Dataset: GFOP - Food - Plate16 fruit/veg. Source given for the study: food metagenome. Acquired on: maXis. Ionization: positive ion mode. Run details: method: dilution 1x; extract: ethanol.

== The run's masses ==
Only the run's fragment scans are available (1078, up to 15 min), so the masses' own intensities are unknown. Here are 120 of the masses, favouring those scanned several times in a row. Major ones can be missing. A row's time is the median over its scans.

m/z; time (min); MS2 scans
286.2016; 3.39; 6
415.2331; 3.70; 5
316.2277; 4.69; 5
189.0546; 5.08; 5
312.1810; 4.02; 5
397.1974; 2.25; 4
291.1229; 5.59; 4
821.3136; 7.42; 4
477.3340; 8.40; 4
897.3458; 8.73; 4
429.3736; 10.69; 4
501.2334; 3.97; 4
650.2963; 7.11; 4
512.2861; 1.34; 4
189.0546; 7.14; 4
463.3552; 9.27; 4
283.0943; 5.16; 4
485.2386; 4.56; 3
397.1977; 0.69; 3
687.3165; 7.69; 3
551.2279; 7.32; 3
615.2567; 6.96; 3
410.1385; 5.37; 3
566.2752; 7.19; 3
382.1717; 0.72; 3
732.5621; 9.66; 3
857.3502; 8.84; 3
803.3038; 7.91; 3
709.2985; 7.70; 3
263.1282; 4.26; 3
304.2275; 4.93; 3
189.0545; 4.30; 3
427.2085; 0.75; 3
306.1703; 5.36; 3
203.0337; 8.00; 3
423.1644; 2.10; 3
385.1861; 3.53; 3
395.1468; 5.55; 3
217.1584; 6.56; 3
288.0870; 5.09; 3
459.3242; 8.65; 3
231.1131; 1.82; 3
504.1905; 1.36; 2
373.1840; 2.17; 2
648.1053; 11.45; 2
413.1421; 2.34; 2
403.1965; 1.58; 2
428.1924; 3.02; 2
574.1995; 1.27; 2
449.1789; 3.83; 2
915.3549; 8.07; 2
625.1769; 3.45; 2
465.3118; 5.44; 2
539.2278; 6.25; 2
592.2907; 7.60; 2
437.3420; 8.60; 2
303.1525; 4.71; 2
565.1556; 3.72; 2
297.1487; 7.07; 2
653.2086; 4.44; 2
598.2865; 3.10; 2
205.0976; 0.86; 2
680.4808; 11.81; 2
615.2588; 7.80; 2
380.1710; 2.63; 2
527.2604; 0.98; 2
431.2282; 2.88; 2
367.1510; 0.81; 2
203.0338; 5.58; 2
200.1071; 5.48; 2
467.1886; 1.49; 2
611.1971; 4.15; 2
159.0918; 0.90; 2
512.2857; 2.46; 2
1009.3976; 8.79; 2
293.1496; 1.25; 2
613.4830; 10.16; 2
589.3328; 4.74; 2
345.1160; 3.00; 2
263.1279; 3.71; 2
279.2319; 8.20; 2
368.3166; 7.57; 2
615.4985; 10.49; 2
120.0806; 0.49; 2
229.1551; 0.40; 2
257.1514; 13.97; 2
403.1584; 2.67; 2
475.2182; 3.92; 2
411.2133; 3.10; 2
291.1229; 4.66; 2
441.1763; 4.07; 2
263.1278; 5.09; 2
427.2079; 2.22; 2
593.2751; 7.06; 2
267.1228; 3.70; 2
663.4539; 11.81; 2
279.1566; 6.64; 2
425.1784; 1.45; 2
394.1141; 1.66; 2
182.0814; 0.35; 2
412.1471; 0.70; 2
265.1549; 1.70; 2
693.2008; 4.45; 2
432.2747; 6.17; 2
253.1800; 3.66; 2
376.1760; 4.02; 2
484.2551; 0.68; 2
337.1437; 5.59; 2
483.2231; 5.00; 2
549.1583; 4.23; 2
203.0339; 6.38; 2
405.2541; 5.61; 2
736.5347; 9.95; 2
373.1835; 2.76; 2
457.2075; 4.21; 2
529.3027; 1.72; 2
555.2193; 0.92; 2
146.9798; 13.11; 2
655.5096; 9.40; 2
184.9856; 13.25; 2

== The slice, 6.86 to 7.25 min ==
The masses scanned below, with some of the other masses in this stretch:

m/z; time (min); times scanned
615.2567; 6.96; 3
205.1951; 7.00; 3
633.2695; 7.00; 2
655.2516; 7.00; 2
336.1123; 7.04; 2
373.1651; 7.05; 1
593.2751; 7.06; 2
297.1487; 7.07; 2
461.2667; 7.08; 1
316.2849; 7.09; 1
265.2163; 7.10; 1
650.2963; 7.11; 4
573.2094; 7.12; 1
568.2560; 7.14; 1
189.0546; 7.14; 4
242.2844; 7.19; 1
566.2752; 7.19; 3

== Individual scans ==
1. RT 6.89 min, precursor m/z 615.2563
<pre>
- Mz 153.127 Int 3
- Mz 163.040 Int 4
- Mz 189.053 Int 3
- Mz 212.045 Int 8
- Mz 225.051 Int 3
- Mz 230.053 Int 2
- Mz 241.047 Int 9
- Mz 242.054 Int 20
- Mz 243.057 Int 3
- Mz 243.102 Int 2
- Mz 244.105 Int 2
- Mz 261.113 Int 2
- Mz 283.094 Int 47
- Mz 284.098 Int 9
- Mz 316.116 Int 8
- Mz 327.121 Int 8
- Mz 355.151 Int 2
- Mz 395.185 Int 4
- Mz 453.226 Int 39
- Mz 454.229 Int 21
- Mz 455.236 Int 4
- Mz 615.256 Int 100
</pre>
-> Likely formula C34H40O9 ([M+Na]+, ion C34H40NaO9+). (p = 0.96).
Peak assignments: 615.256 C34H40NaO9+ (precursor) | 395.185 C24H27O5+ | 355.151 C19H24NaO5+ | 327.121 C17H20NaO5+ | 316.116 C14H20O8+• | 283.094 C15H16NaO4+ | 261.113 C15H17O4+ | 243.102 C15H15O3+ | 242.054 C12H11NaO4+• | 241.047 C12H10NaO4+ | 212.045 C11H9NaO3+• | 189.053 C11H9O3+ | 153.127 C10H17O+

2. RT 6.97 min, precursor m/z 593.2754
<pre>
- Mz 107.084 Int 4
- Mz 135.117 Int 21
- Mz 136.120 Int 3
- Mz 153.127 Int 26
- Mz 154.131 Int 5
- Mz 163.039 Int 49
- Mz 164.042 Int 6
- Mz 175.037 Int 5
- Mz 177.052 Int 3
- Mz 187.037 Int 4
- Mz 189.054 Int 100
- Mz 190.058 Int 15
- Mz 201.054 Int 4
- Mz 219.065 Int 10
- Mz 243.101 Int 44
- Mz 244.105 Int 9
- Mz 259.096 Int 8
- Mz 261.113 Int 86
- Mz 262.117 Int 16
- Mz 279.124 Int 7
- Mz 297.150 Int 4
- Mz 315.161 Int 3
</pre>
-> Ion formula probably C34H41O9+. (p = 0.66).
Peak assignments: 261.113 C15H17O4+ | 259.096 C15H15O4+ | 243.101 C15H15O3+ | 219.065 C12H11O4+ | 189.054 C11H9O3+ | 163.039 C9H7O3+ | 153.127 C10H17O+ | 135.117 C10H15+

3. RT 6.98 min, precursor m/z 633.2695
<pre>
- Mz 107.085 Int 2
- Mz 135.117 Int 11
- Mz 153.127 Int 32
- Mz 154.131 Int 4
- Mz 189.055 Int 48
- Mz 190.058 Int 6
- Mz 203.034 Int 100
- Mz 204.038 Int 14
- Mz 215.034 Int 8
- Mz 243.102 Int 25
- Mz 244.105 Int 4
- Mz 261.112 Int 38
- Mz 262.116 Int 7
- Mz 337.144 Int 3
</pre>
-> Ion formula probably C36H41O10+. (p = 0.61).
Structure candidates for C36H40O10 [M+H]+, most likely first: COc1ccc2ccc(=O)oc2c1CC(O)C(C)(C)OC(CCC(C)=CCOc1c2ccoc2cc2oc(=O)ccc12)C(C)(C)O (in silico) 13% | other 87%
Peak assignments: 261.112 C15H17O4+ | 243.102 C15H15O3+ | 215.034 C12H7O4+ | 203.034 C11H7O4+ | 189.055 C11H9O3+ | 153.127 C10H17O+ | 135.117 C10H15+

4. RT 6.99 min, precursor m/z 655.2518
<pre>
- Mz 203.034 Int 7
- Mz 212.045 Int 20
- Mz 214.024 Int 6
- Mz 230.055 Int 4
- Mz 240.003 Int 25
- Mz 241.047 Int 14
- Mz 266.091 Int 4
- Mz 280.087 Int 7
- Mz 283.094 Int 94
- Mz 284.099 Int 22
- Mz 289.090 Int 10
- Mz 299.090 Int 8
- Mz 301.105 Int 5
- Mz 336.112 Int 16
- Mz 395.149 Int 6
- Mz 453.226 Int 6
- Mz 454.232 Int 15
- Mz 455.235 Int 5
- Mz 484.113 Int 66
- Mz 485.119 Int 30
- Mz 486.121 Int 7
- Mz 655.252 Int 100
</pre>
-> Likely formula C36H40O10 ([M+Na]+, ion C36H40NaO10+). (p = 0.79).
Structure candidates for C36H40O10 [M+Na]+, most likely first: COc1ccc2ccc(=O)oc2c1CC1OC2(C=Cc3c(cc4occc4c3OCC=C(C)CCC(O)C(C)(C)O)O2)OC1(C)C (in silico) 15% | other 85%
Peak assignments: 655.252 C36H40NaO10+ (precursor) | 484.113 C26H21NaO8+• | 395.149 C23H23O6+ | 336.112 C22H17NaO2+• | 301.105 C15H18NaO5+ | 299.090 C15H16NaO5+ | 283.094 C15H16NaO4+ | 241.047 C12H10NaO4+ | 212.045 C11H9NaO3+• | 203.034 C11H7O4+

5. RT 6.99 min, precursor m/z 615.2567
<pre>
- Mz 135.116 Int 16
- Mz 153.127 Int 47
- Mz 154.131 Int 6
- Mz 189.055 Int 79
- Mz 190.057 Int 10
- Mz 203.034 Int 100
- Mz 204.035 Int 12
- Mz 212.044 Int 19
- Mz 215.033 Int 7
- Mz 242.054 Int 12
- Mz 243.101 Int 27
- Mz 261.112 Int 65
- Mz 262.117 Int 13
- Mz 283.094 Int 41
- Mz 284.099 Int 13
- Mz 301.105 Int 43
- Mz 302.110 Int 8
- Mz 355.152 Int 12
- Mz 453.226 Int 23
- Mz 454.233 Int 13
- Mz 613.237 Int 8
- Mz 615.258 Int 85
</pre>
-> Likely formula C34H40O9 ([M+Na]+, ion C34H40NaO9+). A better scan would help confirm this. (p = 0.91).
Peak assignments: 615.258 C34H40NaO9+ (precursor) | 283.094 C15H16NaO4+ | 261.112 C15H17O4+ | 243.101 C15H15O3+ | 242.054 C12H11NaO4+• | 215.033 C12H7O4+ | 212.044 C11H9NaO3+• | 203.034 C11H7O4+ | 189.055 C11H9O3+ | 153.127 C10H17O+ | 135.116 C10H15+

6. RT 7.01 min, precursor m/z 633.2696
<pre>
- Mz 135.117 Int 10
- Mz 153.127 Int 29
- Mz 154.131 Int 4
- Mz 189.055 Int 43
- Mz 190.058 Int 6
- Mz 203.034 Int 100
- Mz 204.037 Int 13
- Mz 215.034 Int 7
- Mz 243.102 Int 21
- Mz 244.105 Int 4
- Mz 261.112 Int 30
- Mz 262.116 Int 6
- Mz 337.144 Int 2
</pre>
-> Elutes with scan 4, and together they fit one molecule, C36H40O10, as [M+Na]+ there and [M+H]+ here. That would make the ion C36H41O10+.
Structure candidates for C36H40O10 [M+H]+, most likely first: COc1ccc2ccc(=O)oc2c1CC(O)C(C)(C)OC(CCC(C)=CCOc1c2ccoc2cc2oc(=O)ccc12)C(C)(C)O (in silico) 13% | other 87%
Peak assignments: 261.112 C15H17O4+ | 243.102 C15H15O3+ | 215.034 C12H7O4+ | 203.034 C11H7O4+ | 189.055 C11H9O3+ | 153.127 C10H17O+ | 135.117 C10H15+

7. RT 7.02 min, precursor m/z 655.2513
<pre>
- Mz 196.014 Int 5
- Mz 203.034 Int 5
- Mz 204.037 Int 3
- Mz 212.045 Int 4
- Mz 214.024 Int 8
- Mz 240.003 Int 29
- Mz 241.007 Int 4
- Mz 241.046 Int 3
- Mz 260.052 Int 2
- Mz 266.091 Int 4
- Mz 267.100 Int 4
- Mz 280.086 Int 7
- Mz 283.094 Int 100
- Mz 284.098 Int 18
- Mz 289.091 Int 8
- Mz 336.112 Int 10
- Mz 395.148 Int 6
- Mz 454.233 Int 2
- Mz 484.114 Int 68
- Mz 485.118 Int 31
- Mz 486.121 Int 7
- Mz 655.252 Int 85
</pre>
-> Likely formula C36H40O10 ([M+Na]+, ion C36H40NaO10+). (p = 0.80).
Structure candidates for C36H40O10 [M+Na]+, most likely first: COc1ccc2ccc(=O)oc2c1CC1OC2(C=Cc3c(cc4occc4c3OCC=C(C)CCC(O)C(C)(C)O)O2)OC1(C)C (in silico) 15% | other 85%
Peak assignments: 655.252 C36H40NaO10+ (precursor) | 484.114 C26H21NaO8+• | 395.148 C23H23O6+ | 336.112 C22H17NaO2+• | 289.091 C12H17O8+ | 283.094 C15H16NaO4+ | 267.100 C15H16NaO3+ | 203.034 C11H7O4+

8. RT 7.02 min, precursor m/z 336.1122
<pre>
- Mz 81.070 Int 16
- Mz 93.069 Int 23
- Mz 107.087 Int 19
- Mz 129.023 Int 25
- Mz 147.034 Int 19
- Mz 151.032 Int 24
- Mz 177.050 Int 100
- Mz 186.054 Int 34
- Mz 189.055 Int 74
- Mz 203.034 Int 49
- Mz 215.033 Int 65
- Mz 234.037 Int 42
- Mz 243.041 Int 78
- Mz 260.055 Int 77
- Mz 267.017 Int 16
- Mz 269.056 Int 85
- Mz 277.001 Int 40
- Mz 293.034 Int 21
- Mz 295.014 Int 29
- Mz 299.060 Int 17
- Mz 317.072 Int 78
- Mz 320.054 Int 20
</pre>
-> Low-mass fragments fit 93.069 C7H9+, 81.070 C6H9+.

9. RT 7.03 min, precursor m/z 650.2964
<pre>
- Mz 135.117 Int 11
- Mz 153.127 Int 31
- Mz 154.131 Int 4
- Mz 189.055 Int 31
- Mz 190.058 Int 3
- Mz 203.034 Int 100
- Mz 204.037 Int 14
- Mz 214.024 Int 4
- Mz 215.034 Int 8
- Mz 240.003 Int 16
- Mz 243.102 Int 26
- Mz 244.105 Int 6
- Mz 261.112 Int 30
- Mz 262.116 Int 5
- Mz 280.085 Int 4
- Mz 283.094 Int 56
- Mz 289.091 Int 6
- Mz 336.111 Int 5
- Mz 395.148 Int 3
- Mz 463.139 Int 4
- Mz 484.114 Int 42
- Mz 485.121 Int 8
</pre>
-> Likely formula C36H40O10 ([M+NH4]+, ion C36H44NO10+). (p = 0.78).
Peak assignments: 463.139 C26H23O8+ | 289.091 C12H17O8+ | 261.112 C15H17O4+ | 243.102 C15H15O3+ | 215.034 C12H7O4+ | 203.034 C11H7O4+ | 189.055 C11H9O3+ | 153.127 C10H17O+ | 135.117 C10H15+

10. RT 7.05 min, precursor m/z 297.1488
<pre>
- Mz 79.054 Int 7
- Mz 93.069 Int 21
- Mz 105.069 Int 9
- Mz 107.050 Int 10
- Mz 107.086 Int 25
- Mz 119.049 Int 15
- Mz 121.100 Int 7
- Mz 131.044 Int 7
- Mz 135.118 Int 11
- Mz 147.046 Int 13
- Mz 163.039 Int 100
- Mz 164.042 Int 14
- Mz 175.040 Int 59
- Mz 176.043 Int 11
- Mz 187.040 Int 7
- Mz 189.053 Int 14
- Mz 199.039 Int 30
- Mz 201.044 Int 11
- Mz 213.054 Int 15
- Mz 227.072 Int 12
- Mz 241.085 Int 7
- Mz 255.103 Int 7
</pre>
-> Composition C19H21O3+; not identified further. A better scan would help confirm this. (p = 0.97).
Peak assignments: 241.085 C15H13O3+ (C4H8 lost) | 213.054 C13H9O3+ (C6H12 lost) | 199.039 C12H7O3+ (C7H14 lost) | 163.039 C9H7O3+ | 119.049 C8H7O+ | 107.086 C8H11+ | 105.069 C8H9+ | 93.069 C7H9+ | 79.054 C6H7+

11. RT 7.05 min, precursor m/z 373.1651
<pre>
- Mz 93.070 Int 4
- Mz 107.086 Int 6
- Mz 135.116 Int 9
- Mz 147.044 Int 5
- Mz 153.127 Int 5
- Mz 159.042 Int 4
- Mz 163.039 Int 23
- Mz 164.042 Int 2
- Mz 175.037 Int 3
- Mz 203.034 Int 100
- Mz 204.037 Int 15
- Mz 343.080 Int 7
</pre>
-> [M+H]+ of C21H24O6, probably 6',7'-Dihydroxybergamottin, CC(=CCOc1c2ccoc2cc2oc(=O)ccc12)CCC(O)C(C)(C)O. (p = 0.71). Class: Coumarins and derivatives.
Structure candidates for C21H24O6 [M+H]+, most likely first: 6',7'-Dihydroxybergamottin, CC(=CCOc1c2ccoc2cc2oc(=O)ccc12)CCC(O)C(C)(C)O 71% | CC(=CCOc1c2occc2cc2ccc(=O)oc12)CCC(O)C(C)(C)O 3% | CC(=CCOc1cc(=O)oc2cc3occc3cc12)CCC(O)C(C)(C)O 3% | other 23%
Peak assignments: 203.034 C11H7O4+ | 163.039 C9H7O3+ | 153.127 C10H17O+ | 147.044 C9H7O2+ | 135.116 C10H15+ | 93.070 C7H9+

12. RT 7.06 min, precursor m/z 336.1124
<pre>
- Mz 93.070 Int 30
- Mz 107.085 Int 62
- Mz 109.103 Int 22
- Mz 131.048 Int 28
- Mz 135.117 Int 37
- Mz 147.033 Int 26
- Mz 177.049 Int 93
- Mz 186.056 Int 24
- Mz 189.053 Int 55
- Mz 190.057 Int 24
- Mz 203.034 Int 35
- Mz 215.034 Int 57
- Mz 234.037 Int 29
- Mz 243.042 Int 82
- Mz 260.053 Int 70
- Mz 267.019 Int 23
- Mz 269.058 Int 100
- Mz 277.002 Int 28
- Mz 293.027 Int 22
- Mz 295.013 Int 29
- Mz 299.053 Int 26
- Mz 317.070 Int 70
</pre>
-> Low-mass fragments fit 135.117 C10H15+, 107.085 C8H11+, 93.070 C7H9+.

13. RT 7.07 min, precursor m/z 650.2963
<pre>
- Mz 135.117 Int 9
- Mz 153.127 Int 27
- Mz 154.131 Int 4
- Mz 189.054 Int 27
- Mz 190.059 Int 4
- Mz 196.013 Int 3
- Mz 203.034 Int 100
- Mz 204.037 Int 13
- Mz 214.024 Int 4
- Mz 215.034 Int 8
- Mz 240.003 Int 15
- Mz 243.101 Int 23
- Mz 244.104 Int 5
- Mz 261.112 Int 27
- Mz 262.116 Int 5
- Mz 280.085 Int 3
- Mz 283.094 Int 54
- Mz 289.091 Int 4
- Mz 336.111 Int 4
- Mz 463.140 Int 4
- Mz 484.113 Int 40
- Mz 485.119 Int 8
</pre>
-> Likely formula C36H40O10 ([M+NH4]+, ion C36H44NO10+). (p = 0.78).
Peak assignments: 261.112 C15H17O4+ | 243.101 C15H15O3+ | 215.034 C12H7O4+ | 203.034 C11H7O4+ | 189.054 C11H9O3+ | 153.127 C10H17O+ | 135.117 C10H15+

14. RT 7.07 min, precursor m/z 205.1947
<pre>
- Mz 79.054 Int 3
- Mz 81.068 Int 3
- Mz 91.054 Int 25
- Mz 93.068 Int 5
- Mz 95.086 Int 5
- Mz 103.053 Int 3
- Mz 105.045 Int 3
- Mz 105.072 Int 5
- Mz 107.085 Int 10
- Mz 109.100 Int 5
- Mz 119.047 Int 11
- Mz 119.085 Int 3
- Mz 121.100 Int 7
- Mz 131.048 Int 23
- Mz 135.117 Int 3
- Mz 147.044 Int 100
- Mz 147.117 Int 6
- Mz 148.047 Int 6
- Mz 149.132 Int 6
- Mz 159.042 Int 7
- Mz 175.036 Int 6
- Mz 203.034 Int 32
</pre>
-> Ion formula probably C15H25+. Some main peaks are unassigned, so the spectrum may be mixed.

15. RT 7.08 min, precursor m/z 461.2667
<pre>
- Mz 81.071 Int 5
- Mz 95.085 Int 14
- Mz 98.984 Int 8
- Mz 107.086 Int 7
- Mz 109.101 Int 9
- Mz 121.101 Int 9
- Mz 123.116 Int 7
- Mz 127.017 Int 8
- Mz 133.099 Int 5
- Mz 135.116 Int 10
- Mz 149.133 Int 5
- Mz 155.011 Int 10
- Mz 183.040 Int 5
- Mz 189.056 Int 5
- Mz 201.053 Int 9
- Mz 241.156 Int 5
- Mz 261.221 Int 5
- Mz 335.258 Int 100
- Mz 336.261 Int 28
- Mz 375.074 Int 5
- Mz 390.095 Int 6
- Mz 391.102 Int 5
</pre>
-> Likely formula C23H41O7P ([M+H]+, ion C23H42O7P+). (p = 0.98). Class: Glycerophospholipids.
Structure candidates for C23H41O7P [M+H]+, most likely first: CCC=CCC=CCC=CCCCCCCCC(=O)OCC(O)COP(=O)(O)OCC 44% | CCC=CCC=CCC=CCCCCCCCC(=O)OC(CO)COP(=O)(O)OCC (in silico) 4% | other 52%
Peak assignments: 335.258 C21H35O3+ | 261.221 C18H29O+ | 241.156 C10H26O4P+ | 201.053 C12H9O3+ | 149.133 C11H17+ | 135.116 C10H15+ | 123.116 C9H15+ | 121.101 C9H13+ | 109.101 C8H13+ | 107.086 C8H11+ | 98.984 H4O4P+ | 95.085 C7H11+ | 81.071 C6H9+

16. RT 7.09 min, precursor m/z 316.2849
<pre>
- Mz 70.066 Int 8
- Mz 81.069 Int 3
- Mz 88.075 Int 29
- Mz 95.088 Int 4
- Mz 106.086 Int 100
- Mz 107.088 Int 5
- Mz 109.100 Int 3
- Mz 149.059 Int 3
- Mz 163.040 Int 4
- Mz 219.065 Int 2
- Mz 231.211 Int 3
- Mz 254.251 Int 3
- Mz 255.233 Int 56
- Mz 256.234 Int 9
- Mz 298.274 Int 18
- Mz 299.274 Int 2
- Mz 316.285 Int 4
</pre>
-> Likely N,N-bis(2-hydroxyethyl)tetradecanamide, CCCCCCCCCCCCCC(=O)N(CCO)CCO or a close isomer (C18H37NO3, [M+H]+). (p = 0.71). Class: Fatty Acyls.
Peak assignments: 316.285 C18H38NO3+ (precursor) | 298.274 C18H36NO2+ (H2O lost) | 106.086 C4H12NO2+ | 88.075 C4H10NO+ | 70.066 C4H8N+

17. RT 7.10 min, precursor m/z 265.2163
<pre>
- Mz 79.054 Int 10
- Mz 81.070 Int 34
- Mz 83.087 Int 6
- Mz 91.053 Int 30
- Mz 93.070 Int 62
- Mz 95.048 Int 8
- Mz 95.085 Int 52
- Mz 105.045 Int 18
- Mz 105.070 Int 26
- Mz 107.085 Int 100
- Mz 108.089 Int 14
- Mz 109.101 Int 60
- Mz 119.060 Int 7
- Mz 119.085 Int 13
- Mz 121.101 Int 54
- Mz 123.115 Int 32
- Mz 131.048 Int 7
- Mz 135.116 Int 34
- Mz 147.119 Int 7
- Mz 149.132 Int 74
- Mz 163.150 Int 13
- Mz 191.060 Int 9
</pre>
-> Composition C17H29O2+; not identified further. (p = 1.00).
Peak assignments: 149.132 C11H17+ | 135.116 C10H15+ | 121.101 C9H13+ | 119.085 C9H11+ | 109.101 C8H13+ | 107.085 C8H11+ | 105.070 C8H9+ | 95.085 C7H11+ | 95.048 C6H7O+ | 93.070 C7H9+ | 91.053 C7H7+ | 81.070 C6H9+ | 79.054 C6H7+

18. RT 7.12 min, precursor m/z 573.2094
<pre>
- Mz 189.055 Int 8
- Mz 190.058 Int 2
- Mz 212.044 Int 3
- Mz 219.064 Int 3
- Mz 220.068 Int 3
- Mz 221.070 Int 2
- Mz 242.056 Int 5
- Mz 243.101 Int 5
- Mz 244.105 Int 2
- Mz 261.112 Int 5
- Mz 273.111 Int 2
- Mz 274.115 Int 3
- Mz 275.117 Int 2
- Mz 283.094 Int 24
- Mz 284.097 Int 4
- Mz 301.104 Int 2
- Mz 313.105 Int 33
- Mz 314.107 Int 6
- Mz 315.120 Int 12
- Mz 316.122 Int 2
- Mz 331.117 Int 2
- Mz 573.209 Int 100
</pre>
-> Ion formula probably C31H34NaO9+. Another ion of the same compound would help confirm this. (p = 0.75).
Peak assignments: 573.209 C31H34NaO9+ (precursor) | 331.117 C18H19O6+ | 315.120 C16H20NaO5+ | 313.105 C16H18NaO5+ | 301.104 C15H18NaO5+ | 283.094 C15H16NaO4+ | 261.112 C15H17O4+ | 243.101 C15H15O3+ | 219.064 C12H11O4+ | 212.044 C11H9NaO3+• | 189.055 C11H9O3+

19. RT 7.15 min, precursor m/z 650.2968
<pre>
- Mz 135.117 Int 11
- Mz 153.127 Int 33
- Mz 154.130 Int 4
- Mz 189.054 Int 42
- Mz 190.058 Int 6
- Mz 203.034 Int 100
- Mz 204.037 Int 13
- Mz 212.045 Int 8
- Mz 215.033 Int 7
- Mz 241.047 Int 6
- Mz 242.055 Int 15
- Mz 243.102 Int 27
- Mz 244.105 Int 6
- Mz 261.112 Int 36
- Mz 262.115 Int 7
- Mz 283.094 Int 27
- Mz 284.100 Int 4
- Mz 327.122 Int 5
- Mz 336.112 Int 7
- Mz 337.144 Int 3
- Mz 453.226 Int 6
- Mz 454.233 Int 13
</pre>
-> Likely formula C36H40O10 ([M+NH4]+, ion C36H44NO10+). A better scan would help confirm this. (p = 0.72).
Peak assignments: 454.233 C27H34O6+• | 453.226 C27H33O6+ | 327.122 C19H19O5+ | 261.112 C15H17O4+ | 243.102 C15H15O3+ | 215.033 C12H7O4+ | 203.034 C11H7O4+ | 189.054 C11H9O3+ | 153.127 C10H17O+ | 135.117 C10H15+

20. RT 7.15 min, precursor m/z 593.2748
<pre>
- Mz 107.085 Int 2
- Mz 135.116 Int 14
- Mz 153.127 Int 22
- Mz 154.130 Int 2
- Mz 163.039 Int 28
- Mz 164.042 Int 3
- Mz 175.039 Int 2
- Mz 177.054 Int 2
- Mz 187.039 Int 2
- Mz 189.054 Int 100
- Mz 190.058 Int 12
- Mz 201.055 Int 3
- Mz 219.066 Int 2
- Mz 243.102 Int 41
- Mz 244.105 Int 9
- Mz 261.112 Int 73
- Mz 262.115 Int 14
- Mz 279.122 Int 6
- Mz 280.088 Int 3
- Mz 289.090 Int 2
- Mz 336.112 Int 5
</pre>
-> Ion formula probably C34H41O9+. (p = 0.66).
Peak assignments: 279.122 C15H19O5+ | 261.112 C15H17O4+ | 243.102 C15H15O3+ | 189.054 C11H9O3+ | 163.039 C9H7O3+ | 153.127 C10H17O+ | 135.116 C10H15+

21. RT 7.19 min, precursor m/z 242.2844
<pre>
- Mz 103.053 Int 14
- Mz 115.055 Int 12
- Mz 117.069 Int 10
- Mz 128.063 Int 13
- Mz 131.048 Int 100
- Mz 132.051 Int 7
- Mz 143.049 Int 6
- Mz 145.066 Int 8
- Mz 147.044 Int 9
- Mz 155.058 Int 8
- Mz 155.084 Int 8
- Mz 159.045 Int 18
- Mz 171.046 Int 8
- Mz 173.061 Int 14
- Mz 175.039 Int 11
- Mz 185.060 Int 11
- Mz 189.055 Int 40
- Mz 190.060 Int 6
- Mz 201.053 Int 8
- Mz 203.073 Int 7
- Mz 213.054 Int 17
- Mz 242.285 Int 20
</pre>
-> Ion formula probably C16H36N+. Some main peaks are unassigned, so the spectrum may be mixed.

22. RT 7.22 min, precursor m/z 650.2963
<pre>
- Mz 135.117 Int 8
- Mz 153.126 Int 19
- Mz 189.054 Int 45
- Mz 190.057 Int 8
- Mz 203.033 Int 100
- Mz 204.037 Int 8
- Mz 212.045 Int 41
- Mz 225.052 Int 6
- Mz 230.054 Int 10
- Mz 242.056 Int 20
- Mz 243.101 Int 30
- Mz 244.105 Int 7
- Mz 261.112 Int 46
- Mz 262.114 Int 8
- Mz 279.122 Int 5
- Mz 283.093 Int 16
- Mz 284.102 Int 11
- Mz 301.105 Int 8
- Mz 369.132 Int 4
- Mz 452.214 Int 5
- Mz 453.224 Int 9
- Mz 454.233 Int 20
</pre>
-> Likely formula C36H40O10 ([M+NH4]+, ion C36H44NO10+). A better scan would help confirm this. (p = 0.72).
Peak assignments: 454.233 C27H34O6+• | 369.132 C21H21O6+ | 279.122 C15H19O5+ | 261.112 C15H17O4+ | 243.101 C15H15O3+ | 203.033 C11H7O4+ | 189.054 C11H9O3+ | 153.126 C10H17O+ | 135.117 C10H15+

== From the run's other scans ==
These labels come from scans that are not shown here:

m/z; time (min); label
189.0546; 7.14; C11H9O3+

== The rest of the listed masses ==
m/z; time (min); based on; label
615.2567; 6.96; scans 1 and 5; probably C34H40O9 [M+Na]+
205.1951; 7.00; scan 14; tentatively C15H25+ (the spectrum may be mixed)
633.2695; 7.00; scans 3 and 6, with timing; probably [M+H]+ of the molecule that gives 655.2516 (C36H40O10)
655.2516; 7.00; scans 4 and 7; probably C36H40O10 [M+Na]+
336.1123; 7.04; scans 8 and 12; not assigned
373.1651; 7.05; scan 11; likely 6',7'-Dihydroxybergamottin, C21H24O6 [M+H]+
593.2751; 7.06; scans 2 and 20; tentatively C34H41O9+
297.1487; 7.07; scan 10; probably C19H21O3+
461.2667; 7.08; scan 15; probably C23H41O7P [M+H]+
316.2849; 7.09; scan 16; likely N,N-bis(2-hydroxyethyl)tetradecanamide or an isomer, C18H37NO3 [M+H]+, usually a lab contaminant
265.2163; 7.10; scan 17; C17H29O2+
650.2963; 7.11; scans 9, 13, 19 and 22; probably C36H40O10 [M+NH4]+
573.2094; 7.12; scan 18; tentatively C31H34NaO9+
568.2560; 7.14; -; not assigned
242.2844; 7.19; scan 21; tentatively C16H36N+ (the spectrum may be mixed)
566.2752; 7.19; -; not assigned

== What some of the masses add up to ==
- At 7.00 min, 2 masses probably come from one molecule, C36H40O10: 655.2516 [M+Na]+ and 633.2695 [M+H]+.